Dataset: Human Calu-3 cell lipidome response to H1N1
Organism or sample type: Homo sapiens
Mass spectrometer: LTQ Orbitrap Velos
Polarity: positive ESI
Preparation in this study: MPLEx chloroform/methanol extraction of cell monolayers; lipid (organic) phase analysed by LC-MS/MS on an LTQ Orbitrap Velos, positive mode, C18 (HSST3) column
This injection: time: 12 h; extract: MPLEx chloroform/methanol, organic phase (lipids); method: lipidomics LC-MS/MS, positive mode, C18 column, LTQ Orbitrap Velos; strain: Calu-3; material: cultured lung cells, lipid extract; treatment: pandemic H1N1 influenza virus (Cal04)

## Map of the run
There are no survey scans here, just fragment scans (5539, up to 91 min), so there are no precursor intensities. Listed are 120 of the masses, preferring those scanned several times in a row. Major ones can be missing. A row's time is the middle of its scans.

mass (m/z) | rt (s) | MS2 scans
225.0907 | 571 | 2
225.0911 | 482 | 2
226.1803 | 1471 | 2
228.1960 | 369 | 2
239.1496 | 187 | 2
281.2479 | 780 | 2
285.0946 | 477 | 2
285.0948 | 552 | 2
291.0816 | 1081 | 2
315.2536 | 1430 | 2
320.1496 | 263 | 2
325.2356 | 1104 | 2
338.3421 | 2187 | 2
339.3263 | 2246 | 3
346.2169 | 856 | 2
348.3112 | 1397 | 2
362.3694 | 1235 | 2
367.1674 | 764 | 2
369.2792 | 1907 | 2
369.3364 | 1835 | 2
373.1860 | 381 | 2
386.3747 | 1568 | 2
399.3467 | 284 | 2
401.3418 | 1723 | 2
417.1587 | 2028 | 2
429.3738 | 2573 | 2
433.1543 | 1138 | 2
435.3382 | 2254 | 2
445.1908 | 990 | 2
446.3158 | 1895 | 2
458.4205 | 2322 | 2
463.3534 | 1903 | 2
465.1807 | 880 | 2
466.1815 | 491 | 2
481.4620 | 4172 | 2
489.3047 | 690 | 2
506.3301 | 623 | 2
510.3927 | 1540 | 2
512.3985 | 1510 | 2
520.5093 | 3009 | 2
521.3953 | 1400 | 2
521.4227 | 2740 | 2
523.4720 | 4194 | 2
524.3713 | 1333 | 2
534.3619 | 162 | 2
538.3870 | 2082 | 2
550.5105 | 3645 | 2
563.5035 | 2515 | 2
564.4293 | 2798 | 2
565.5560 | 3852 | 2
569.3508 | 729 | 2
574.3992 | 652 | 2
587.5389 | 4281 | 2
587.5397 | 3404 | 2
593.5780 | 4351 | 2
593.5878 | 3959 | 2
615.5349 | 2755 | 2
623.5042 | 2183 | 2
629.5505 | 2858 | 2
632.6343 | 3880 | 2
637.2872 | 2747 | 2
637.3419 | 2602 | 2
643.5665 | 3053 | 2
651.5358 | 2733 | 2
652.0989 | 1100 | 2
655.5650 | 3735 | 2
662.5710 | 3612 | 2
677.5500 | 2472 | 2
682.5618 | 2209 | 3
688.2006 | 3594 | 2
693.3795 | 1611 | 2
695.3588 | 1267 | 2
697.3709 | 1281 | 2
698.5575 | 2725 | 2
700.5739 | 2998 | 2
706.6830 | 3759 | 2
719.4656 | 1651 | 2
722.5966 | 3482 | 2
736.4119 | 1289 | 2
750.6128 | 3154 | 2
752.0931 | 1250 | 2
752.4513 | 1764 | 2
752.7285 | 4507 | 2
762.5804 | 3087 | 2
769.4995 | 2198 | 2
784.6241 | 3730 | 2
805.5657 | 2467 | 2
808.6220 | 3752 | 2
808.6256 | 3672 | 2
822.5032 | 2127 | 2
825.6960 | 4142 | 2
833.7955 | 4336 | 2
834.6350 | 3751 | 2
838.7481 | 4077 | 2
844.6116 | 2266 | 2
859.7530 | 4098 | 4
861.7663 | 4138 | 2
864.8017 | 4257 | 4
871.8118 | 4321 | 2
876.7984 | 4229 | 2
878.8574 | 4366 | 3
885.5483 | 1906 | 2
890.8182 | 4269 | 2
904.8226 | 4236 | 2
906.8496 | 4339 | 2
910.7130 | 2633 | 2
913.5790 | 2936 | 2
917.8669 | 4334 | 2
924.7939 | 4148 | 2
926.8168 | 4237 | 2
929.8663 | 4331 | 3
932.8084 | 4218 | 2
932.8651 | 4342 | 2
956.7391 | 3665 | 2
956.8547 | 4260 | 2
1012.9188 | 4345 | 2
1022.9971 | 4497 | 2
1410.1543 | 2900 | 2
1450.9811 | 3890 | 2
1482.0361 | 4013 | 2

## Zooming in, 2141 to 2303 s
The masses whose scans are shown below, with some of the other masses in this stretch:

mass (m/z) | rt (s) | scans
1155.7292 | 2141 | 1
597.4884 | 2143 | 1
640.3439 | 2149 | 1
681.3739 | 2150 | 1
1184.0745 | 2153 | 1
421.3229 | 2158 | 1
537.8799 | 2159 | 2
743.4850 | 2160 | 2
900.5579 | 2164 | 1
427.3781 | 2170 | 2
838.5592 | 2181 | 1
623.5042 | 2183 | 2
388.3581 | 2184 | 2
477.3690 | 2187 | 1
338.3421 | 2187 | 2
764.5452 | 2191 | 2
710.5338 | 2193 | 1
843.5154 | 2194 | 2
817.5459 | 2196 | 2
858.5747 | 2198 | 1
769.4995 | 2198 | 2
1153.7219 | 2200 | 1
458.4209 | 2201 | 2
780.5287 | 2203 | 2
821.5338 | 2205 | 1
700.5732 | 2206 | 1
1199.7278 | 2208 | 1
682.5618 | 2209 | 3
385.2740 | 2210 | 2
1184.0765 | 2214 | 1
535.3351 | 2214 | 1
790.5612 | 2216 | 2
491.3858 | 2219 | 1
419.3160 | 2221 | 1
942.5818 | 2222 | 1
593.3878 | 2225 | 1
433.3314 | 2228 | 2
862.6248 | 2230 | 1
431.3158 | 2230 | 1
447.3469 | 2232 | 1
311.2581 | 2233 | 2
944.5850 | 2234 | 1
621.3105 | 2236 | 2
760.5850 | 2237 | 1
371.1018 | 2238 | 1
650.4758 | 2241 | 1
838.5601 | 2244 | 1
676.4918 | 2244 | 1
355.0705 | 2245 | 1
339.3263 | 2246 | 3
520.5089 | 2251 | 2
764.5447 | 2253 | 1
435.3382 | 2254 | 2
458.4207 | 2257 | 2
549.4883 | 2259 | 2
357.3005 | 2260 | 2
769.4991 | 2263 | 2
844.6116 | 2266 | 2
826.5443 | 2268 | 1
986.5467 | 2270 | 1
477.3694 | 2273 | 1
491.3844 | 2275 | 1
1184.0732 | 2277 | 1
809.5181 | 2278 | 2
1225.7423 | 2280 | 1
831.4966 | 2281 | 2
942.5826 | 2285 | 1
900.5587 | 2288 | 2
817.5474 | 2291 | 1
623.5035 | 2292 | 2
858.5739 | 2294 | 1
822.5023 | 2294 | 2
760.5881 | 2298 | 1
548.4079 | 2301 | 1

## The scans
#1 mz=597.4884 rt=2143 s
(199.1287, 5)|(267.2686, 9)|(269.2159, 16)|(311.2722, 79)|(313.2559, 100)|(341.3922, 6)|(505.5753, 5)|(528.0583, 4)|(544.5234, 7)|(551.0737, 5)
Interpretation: Tentative composition C39H65O4+.

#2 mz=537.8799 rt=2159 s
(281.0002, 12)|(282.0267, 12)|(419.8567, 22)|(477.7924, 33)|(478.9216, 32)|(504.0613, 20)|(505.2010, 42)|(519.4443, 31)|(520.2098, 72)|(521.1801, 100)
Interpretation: Likely inorganic or metal-containing ion. A better scan would help confirm this. Estimated probability 0.78.

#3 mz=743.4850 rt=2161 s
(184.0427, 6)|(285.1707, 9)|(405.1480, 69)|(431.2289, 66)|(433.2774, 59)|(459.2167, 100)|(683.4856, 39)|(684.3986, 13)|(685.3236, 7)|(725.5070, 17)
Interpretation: Composition C38H73NaO10P+; not identified further. This ion alone may not settle the call.

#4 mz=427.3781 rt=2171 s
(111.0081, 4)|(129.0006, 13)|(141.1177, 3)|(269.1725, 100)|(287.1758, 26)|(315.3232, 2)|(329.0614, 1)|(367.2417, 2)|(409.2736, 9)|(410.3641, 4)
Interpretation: Composition C26H51O4+; not identified further. A better scan would help confirm this. Much of the strong signal is not assigned to this ion.

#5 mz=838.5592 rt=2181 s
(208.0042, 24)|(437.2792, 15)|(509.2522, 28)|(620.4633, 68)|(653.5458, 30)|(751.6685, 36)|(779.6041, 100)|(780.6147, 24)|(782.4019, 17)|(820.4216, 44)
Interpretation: phosphatidylserine; PS 40:5; C46H80NO10P; [M+H]+.

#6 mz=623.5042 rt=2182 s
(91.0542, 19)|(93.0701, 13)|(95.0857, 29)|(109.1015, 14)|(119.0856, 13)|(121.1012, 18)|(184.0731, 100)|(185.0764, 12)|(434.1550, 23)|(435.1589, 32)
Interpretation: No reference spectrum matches. No formula scored well. Small ions: 121.1012 C9H13+, 109.1015 C8H13+, 95.0857 C7H11+, 93.0701 C7H9+, 91.0542 C7H7+. Possible markers: 91.0542 (benzyl or tropylium).

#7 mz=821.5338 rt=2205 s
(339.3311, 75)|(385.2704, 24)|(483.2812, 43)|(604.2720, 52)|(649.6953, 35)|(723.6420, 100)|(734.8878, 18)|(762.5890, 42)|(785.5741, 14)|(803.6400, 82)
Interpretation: Tentative composition C46H78O10P+. Much of the strong signal is not assigned to this ion.

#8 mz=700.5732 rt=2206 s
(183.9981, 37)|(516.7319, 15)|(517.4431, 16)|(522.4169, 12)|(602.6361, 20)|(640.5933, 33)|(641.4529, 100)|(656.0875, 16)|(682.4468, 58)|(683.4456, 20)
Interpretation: Tentative composition C40H78NO8+. A better scan would help confirm this. Much of the strong signal is not assigned to this ion.

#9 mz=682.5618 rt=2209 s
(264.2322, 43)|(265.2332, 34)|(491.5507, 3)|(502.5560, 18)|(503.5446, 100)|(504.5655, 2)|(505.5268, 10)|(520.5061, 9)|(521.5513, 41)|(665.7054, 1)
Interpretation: Likely the lipid HexCer 34:1;O2 (C40H77NO8, [M+H-H2O]+). A better scan would help confirm this. Estimated probability 0.73.

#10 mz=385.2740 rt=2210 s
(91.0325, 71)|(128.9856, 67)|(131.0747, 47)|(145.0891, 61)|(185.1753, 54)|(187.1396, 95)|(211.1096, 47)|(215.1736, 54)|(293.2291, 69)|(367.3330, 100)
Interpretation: Composition C25H37O3+; not identified further. A better scan would help confirm this. Much of the strong signal is not assigned to this ion.

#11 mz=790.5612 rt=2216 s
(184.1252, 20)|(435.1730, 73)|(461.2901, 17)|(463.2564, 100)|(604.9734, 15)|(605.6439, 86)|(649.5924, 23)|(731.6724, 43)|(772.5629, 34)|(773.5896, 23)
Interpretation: Tentative composition C42H81NO10P+. A better scan would help confirm this. Much of the strong signal is not assigned to this ion.

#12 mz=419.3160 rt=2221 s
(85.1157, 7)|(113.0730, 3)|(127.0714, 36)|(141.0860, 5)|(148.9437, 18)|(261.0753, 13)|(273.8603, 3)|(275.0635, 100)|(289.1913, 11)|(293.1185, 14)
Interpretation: Composition C26H43O4+; not identified further. A better scan would help confirm this. Much of the strong signal is not assigned to this ion.

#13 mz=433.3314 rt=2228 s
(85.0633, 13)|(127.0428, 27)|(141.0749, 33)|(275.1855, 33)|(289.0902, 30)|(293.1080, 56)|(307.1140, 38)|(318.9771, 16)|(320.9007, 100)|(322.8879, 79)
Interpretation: Tentative composition C27H45O4+. A better scan would help confirm this. Much of the strong signal is not assigned to this ion.

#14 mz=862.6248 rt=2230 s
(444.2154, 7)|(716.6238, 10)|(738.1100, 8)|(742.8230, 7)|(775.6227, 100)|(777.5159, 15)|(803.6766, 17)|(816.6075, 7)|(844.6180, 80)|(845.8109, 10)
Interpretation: Tentative composition C46H88NO13+.

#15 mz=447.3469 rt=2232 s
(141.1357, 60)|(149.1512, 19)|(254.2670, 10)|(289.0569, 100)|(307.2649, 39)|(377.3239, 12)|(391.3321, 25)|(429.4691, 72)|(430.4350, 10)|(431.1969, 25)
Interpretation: Tentative composition C28H47O4+. A better scan would help confirm this. Much of the strong signal is not assigned to this ion.

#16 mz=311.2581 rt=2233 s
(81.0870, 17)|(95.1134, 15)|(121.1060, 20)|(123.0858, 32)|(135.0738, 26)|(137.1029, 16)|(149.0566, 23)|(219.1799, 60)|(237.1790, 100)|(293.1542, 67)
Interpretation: Tentative composition C19H35O3+. Much of the strong signal is not assigned to this ion.

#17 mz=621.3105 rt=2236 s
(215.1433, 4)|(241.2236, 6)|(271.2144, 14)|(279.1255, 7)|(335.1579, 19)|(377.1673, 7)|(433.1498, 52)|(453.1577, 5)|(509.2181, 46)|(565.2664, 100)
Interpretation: Composition C33H51O7P2+; not identified further. A better scan would help confirm this.

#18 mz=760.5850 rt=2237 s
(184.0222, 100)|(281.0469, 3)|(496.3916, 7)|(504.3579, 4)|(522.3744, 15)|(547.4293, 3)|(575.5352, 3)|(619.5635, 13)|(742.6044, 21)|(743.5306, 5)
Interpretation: Tentative composition C42H83NO8P+.

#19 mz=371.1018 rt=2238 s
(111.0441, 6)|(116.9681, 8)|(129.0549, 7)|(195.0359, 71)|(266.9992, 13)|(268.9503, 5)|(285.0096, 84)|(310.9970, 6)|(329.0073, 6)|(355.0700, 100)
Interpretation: Likely siloxane background ion. Estimated probability 0.95.

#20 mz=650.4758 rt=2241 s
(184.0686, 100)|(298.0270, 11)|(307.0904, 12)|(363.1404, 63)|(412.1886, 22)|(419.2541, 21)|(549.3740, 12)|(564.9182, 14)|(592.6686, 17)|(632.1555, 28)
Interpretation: Composition C34H69NO8P+; not identified further.

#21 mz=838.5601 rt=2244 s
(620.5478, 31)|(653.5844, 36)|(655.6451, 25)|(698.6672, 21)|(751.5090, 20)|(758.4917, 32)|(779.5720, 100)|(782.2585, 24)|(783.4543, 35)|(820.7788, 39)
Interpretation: Tentative composition C46H81NO10P+. This ion alone may not settle the call.

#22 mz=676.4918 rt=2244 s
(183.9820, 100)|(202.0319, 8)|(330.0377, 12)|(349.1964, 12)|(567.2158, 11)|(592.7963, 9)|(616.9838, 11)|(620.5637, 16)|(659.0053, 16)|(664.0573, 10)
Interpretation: Tentative composition C36H71NO8P+. A better scan would help confirm this.

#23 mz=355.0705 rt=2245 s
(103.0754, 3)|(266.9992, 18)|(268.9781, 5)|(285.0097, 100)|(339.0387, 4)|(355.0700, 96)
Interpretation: Likely siloxane background ion. Estimated probability 0.95.

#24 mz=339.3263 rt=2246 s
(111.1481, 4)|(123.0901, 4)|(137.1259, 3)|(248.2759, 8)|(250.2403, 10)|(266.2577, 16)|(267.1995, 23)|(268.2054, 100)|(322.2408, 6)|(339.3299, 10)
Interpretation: Composition C22H43O2+; not identified further. A better scan would help confirm this. Much of the strong signal is not assigned to this ion.

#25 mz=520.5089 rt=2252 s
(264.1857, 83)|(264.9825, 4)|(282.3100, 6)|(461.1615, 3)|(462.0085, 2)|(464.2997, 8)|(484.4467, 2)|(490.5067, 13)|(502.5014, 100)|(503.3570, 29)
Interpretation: Tentative composition C34H66NO2+.

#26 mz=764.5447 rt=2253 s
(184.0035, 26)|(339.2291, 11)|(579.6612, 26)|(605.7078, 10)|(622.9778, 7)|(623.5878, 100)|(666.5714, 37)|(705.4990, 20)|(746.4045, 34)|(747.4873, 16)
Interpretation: Tentative composition C40H79NO10P+.

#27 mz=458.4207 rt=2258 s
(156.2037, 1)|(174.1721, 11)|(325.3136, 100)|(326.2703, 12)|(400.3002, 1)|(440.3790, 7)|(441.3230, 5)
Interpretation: Composition C27H56NO4+; not identified further. A better scan would help confirm this. Much of the strong signal is not assigned to this ion.

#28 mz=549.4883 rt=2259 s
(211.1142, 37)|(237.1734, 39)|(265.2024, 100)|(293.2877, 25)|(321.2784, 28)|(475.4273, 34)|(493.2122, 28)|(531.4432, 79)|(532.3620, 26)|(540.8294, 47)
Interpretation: Composition C35H65O4+; not identified further. A better scan would help confirm this.

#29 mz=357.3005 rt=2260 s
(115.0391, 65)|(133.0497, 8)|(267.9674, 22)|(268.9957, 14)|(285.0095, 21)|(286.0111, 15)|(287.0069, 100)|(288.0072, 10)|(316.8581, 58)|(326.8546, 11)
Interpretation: Tentative composition C21H41O4+. A better scan would help confirm this.

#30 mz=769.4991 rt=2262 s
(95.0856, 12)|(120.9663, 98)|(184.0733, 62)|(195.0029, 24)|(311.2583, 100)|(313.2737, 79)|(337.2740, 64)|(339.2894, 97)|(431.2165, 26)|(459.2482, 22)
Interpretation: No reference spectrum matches. No formula scored well. Small ions: 95.0856 C7H11+.

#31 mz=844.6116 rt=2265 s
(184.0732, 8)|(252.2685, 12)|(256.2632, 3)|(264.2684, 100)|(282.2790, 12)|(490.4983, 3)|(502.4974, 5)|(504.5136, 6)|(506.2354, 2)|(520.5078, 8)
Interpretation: Ion C46H86NO12+, likely [M+H-H2O]+ of C46H87NO13; structure open. Estimated probability 0.98.

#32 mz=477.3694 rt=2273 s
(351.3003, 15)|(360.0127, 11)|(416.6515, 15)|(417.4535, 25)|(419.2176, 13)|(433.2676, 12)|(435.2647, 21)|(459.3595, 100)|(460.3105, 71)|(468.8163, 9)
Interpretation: Tentative composition C28H49N2O4+.

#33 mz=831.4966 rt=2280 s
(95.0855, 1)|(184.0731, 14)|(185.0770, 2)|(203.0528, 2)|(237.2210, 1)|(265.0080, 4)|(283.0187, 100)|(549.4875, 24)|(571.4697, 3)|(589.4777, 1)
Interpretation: Ion C41H77NaO13P+, likely [M+Na]+ of C41H77O13P; structure open. Estimated probability 0.99.

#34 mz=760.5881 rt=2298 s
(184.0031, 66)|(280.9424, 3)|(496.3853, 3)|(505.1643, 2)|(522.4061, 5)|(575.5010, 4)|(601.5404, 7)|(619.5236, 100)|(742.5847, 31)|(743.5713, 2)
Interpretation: Tentative composition C42H83NO8P+. A better scan would help confirm this. Estimated probability 0.73.

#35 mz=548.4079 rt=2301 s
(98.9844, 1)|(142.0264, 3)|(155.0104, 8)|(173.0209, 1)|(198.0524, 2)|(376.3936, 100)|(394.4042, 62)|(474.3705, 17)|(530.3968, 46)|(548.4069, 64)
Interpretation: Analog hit: LPE O-18:2 | [M+H]+ | delta +84.0939 | +C6H12. Formula C29H58NO6P, [M+H]+. Most simply C6H12 more (longer chain), position undetermined. Treat the relationship as a lead only.

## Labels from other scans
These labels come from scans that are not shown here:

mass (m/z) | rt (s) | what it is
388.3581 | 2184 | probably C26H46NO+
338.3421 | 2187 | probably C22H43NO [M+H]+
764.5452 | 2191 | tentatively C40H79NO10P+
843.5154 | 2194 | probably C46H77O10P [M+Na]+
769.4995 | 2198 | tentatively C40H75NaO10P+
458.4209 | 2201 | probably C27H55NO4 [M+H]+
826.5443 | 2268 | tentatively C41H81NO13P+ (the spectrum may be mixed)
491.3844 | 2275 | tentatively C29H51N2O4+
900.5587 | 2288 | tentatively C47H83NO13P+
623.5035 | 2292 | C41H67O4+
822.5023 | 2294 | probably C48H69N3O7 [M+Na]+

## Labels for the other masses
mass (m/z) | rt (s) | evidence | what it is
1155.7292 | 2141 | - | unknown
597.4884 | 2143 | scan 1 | tentatively C39H65O4+
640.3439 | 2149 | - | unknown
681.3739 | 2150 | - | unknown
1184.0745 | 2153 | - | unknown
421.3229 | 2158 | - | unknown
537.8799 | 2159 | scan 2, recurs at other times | probably an inorganic or metal-containing ion (perhaps background, or a peak's tail)
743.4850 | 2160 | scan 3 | probably C38H73NaO10P+
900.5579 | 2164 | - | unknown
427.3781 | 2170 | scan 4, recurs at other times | probably C26H51O4+ (the spectrum may be mixed) (perhaps background, or a peak's tail)
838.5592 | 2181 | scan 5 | PS 40:5, C46H80NO10P [M+H]+
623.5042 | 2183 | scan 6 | unknown
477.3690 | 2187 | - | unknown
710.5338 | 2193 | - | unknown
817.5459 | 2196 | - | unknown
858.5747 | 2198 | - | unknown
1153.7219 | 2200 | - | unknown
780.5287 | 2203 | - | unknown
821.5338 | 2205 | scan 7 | tentatively C46H78O10P+ (the spectrum may be mixed)
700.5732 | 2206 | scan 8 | tentatively C40H78NO8+ (the spectrum may be mixed)
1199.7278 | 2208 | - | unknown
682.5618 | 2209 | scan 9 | likely HexCer 34:1;O2, C40H77NO8 [M+H-H2O]+
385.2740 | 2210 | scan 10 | probably C25H37O3+ (the spectrum may be mixed)
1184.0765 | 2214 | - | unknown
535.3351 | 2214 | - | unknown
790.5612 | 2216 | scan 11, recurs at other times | tentatively C42H81NO10P+ (the spectrum may be mixed) (perhaps background, or a peak's tail)
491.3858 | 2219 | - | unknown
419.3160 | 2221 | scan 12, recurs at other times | probably C26H43O4+ (the spectrum may be mixed) (perhaps background, or a peak's tail)
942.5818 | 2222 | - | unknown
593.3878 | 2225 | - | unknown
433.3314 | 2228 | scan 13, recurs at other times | tentatively C27H45O4+ (the spectrum may be mixed) (perhaps background, or a peak's tail)
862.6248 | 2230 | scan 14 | tentatively C46H88NO13+
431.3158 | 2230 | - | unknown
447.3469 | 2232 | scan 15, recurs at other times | tentatively C28H47O4+ (the spectrum may be mixed) (perhaps background, or a peak's tail)
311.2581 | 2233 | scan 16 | tentatively C19H35O3+ (the spectrum may be mixed)
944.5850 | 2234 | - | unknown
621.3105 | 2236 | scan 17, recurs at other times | probably C33H51O7P2+ (perhaps background, or a peak's tail)
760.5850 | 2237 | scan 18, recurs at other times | tentatively C42H83NO8P+ (perhaps background, or a peak's tail)
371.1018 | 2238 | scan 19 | probably a siloxane background ion
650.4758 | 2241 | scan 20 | probably C34H69NO8P+
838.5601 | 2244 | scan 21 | tentatively C46H81NO10P+
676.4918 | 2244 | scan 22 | tentatively C36H71NO8P+
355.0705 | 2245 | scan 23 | probably a siloxane background ion
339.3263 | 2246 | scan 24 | probably C22H43O2+ (the spectrum may be mixed)
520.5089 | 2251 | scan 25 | tentatively C34H66NO2+
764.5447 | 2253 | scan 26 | tentatively C40H79NO10P+
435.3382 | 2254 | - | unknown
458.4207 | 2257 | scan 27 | probably C27H56NO4+ (the spectrum may be mixed)
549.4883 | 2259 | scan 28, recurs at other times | probably C35H65O4+ (perhaps background, or a peak's tail)
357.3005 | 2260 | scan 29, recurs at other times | tentatively C21H41O4+ (perhaps background, or a peak's tail)
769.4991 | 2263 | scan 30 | unknown
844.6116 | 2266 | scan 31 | probably C46H87NO13 [M+H-H2O]+
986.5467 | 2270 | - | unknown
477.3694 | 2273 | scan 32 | tentatively C28H49N2O4+
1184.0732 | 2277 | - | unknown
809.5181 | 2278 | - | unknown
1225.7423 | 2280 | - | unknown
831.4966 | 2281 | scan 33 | probably C41H77O13P [M+Na]+
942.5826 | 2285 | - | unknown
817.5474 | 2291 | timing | probably [M+NH4]+ of the molecule that gives 822.5023 (C48H69N3O7)
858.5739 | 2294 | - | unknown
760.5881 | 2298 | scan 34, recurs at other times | tentatively C42H83NO8P+ (perhaps background, or a peak's tail)
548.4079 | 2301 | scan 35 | probably C29H58NO6P [M+H]+

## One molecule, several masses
- At 2294 s, 2 masses probably come from one molecule, C48H69N3O7: 822.5023 [M+Na]+ and 817.5474 [M+NH4]+.